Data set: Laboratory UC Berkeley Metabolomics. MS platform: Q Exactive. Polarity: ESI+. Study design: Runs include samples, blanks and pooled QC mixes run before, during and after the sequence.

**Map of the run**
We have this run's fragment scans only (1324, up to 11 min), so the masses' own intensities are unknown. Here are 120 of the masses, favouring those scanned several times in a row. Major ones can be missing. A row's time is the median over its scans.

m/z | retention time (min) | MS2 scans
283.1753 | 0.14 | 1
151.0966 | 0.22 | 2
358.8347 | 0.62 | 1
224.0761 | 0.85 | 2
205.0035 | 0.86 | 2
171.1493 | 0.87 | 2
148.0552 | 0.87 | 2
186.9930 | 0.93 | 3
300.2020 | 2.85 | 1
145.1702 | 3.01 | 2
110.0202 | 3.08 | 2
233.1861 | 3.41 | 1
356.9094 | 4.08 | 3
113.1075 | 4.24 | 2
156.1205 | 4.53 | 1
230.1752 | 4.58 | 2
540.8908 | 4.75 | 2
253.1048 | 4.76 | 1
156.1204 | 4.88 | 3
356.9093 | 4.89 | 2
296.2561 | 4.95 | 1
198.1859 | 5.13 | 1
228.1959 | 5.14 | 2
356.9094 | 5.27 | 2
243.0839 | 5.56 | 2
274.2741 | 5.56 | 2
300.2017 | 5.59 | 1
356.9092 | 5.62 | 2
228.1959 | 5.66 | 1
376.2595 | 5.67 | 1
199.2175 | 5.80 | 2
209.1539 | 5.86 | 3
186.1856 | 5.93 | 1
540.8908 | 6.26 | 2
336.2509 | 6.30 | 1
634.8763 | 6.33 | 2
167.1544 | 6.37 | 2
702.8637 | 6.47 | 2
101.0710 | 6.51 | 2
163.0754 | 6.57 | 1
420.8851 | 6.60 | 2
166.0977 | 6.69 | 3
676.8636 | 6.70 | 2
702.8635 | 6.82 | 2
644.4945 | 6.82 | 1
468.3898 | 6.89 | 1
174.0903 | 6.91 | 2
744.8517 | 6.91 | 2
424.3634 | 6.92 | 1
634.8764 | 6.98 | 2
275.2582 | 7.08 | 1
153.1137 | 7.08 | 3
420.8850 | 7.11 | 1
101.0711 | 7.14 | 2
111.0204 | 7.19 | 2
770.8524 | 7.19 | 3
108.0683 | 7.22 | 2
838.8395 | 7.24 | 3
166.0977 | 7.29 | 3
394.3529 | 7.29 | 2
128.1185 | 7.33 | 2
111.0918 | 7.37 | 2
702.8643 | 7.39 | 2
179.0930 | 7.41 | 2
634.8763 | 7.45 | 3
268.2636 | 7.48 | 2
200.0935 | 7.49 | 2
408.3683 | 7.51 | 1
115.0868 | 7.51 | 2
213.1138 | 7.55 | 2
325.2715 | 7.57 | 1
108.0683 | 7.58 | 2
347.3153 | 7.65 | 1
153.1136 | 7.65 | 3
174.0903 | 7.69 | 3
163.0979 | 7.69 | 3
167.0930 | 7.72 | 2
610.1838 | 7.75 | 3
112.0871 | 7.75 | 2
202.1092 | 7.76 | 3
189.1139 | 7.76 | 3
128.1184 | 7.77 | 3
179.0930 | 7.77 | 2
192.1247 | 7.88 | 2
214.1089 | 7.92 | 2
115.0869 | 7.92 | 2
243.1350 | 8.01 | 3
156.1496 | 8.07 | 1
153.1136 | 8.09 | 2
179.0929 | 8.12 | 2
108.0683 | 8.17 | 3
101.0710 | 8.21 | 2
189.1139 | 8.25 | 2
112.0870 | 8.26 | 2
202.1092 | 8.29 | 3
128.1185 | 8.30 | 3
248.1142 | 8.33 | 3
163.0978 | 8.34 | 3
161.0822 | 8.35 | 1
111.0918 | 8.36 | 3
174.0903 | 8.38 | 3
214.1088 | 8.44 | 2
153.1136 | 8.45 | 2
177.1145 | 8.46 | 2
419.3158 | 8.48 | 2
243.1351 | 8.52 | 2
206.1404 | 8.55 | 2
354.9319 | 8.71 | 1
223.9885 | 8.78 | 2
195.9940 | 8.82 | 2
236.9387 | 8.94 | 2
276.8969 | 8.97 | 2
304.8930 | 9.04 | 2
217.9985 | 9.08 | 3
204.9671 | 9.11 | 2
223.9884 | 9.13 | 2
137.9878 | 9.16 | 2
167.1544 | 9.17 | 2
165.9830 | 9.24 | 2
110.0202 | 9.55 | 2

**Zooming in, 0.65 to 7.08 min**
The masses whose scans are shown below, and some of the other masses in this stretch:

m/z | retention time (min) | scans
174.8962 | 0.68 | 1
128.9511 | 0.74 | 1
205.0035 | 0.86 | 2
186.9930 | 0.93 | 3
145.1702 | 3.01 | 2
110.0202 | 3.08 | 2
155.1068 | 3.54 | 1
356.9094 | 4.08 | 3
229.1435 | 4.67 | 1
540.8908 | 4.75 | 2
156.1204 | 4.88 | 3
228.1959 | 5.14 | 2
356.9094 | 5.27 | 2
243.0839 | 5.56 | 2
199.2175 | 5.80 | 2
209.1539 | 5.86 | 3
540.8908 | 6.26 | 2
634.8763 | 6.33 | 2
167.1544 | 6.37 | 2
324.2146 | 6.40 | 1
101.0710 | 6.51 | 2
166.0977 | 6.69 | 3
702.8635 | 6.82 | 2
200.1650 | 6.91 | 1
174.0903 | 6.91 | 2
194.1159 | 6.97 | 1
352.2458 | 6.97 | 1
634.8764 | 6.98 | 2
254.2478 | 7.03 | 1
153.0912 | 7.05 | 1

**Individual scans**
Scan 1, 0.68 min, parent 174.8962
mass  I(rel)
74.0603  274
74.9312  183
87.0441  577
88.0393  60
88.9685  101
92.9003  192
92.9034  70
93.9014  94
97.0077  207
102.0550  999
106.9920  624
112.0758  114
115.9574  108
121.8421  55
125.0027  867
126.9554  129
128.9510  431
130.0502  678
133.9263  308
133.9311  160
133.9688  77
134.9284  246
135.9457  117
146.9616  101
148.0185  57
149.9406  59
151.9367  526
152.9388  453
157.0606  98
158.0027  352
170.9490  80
Unknown.

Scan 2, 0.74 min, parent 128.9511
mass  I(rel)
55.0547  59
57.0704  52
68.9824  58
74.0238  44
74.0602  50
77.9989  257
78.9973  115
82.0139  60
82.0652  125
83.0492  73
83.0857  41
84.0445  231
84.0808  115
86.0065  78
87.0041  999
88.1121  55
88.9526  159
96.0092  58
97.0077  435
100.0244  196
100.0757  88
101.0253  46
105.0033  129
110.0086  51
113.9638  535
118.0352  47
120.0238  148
No confident match or formula.

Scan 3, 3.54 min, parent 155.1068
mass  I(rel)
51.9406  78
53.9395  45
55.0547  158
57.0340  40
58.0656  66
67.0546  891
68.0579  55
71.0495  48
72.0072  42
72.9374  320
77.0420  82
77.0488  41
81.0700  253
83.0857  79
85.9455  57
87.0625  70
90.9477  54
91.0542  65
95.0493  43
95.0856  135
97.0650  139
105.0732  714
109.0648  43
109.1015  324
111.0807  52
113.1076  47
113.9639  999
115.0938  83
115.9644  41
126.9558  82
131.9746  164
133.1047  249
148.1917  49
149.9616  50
Composition C9H15O2+; not identified further. Another ion of the same compound would help confirm this. Some main peaks are unassigned, so the spectrum may be mixed.

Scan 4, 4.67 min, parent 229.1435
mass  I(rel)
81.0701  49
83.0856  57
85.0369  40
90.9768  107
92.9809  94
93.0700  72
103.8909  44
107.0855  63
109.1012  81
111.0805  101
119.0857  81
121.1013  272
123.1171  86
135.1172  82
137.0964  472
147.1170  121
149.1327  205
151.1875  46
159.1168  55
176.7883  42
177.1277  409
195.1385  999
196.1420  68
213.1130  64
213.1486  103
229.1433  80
Composition C12H21O4+; not identified further.

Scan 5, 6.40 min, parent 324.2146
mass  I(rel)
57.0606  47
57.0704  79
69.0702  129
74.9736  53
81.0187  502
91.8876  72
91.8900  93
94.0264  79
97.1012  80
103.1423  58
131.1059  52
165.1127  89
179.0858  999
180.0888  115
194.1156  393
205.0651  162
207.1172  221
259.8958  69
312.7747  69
Fragments with one fitting formula: 97.1012 C7H13+, 69.0702 C5H9+, 57.0704 C4H9+.

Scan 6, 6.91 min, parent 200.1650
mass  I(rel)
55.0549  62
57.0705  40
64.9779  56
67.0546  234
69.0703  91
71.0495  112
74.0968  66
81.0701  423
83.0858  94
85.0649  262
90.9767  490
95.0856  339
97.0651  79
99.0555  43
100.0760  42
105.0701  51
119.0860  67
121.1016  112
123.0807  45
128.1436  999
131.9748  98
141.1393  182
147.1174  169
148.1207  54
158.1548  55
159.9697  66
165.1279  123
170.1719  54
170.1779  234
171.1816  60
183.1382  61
Best ion formula, uncertain: C11H22NO2+. This spectrum alone may not be enough to confirm it.
Annotated peaks: 55.0549: C4H7+ | 57.0705: C4H9+ | 67.0546: C5H7+ | 69.0703: C5H9+ | 71.0495: C4H7O+ | 81.0701: C6H9+ | 83.0858: C6H11+ | 85.0649: C5H9O+ | 95.0856: C7H11+ | 97.0651: C6H9O+ | 105.0701: C8H9+ | 119.0860: C9H11+ | 121.1016: C9H13+ | 123.0807: C8H11O+ | 147.1174: C11H15+ | 158.1548: C9H20NO+ | 165.1279: C11H17O+ | 183.1382: C11H19O2+

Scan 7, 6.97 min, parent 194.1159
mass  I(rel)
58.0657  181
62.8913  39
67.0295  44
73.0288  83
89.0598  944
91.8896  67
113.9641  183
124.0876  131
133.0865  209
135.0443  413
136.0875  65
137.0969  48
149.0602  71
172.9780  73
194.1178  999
Likely formula C11H15NO2 ([M+H]+, ion C11H16NO2+).
Annotated peaks: 58.0657: C3H8N+ | 73.0288: C3H5O2+ | 135.0443: C8H7O2+ | 137.0969: C9H13O+ | 149.0602: C9H9O2+ | 194.1178: C11H16NO2+ precursor

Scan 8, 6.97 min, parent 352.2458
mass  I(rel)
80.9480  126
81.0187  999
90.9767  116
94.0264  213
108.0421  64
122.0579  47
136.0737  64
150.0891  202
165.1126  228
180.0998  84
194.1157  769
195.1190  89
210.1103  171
Likely formula C18H35NO4 ([M+Na]+, ion C18H35NNaO4+).
Annotated peaks: 94.0264: C3H5NNaO+ | 108.0421: C4H7NNaO+ | 122.0579: C5H9NNaO+ | 136.0737: C6H11NNaO+ | 150.0891: C7H13NNaO+ | 165.1126: C7H17O4+ | 180.0998: C8H15NNaO2+ | 194.1157: C9H17NNaO2+ | 210.1103: C9H17NNaO3+
Structure candidates for C18H35NO4 [M+Na]+, most likely first: 0.19 CCCCCCCCC1OOC(CCCCCCCC(N)=O)O1 (in silico) | 0.81 not listed

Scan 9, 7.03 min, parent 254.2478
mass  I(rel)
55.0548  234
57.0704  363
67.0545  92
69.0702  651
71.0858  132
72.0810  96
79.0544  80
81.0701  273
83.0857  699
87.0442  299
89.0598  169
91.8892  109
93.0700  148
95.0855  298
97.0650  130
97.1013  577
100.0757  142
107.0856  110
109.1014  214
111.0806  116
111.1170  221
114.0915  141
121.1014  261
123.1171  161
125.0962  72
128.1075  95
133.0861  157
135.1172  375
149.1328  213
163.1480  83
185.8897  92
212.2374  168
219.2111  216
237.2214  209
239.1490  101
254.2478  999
Likely formula C16H31NO ([M+H]+, ion C16H32NO+).
Annotated peaks: 55.0548: C4H7+ | 57.0704: C4H9+ | 67.0545: C5H7+ | 69.0702: C5H9+ | 71.0858: C5H11+ | 72.0810: C4H10N+ | 79.0544: C6H7+ | 81.0701: C6H9+ | 83.0857: C6H11+ | 93.0700: C7H9+ | 95.0855: C7H11+ | 97.0650: C6H9O+ | 97.1013: C7H13+ | 100.0757: C5H10NO+ | 107.0856: C8H11+ | 109.1014: C8H13+ | 111.0806: C7H11O+ | 111.1170: C8H15+ | 114.0915: C6H12NO+ | 121.1014: C9H13+ | 123.1171: C9H15+ | 125.0962: C8H13O+ | 128.1075: C7H14NO+ | 135.1172: C10H15+ | 212.2374: C14H30N+ | 219.2111: C16H27+ | 237.2214: C16H29O+ | 254.2478: C16H32NO+ precursor

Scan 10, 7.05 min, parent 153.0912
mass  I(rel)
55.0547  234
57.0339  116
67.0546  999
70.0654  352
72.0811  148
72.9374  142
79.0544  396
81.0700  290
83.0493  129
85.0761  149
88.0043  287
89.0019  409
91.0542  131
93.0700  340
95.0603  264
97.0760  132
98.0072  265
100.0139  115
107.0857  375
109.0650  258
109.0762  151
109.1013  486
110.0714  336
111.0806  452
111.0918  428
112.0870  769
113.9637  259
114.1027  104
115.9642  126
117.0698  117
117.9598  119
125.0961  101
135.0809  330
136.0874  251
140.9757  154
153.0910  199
Neutral losses: C2H2O to 111.0806, CO2 to 109.1013, CH2O2 to 107.0857, C2H4O2 to 93.0700. Fragments with one fitting formula: 135.0809 C9H11O+, 125.0961 C8H13O+, 112.0870 C5H10N3+, 111.0918 C6H11N2+, 111.0806 C7H11O+, 110.0714 C5H8N3+, 109.1013 C8H13+, 109.0762 C6H9N2+, 109.0650 C7H9O+, 107.0857 C8H11+, 97.0760 C5H9N2+, 95.0603 C5H7N2+, 93.0700 C7H9+, 91.0542 C7H7+, 85.0761 C4H9N2+, 83.0493 C5H7O+, 81.0700 C6H9+, 79.0544 C6H7+, 72.0811 C4H10N+, 67.0546 C5H7+, 57.0339 C3H5O+, 55.0547 C4H7+. Possible markers: 110.0714 (histidine immonium).

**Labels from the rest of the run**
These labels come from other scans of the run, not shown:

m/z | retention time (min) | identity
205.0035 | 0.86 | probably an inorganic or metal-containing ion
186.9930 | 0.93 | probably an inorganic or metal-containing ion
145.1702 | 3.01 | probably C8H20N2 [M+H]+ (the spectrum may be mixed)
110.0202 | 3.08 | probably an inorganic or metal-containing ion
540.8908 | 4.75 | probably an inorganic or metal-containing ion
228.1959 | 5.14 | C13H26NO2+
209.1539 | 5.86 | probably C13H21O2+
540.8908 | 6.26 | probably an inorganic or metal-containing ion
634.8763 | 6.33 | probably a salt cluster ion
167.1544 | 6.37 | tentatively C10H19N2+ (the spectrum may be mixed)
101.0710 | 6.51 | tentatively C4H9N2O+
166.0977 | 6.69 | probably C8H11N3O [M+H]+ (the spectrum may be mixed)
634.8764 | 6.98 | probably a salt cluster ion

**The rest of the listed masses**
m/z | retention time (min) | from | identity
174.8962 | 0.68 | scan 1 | unknown
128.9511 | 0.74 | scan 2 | unknown
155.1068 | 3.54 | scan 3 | probably C9H15O2+ (the spectrum may be mixed)
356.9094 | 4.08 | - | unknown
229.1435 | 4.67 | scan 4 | probably C12H21O4+
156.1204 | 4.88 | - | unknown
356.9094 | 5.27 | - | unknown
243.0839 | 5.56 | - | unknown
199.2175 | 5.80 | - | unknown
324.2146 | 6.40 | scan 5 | unknown
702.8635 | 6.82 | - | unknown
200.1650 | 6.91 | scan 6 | tentatively C11H22NO2+
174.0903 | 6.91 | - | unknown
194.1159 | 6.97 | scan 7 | probably C11H15NO2 [M+H]+
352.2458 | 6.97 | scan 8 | probably C18H35NO4 [M+Na]+
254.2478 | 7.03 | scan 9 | probably C16H31NO [M+H]+
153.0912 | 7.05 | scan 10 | unknown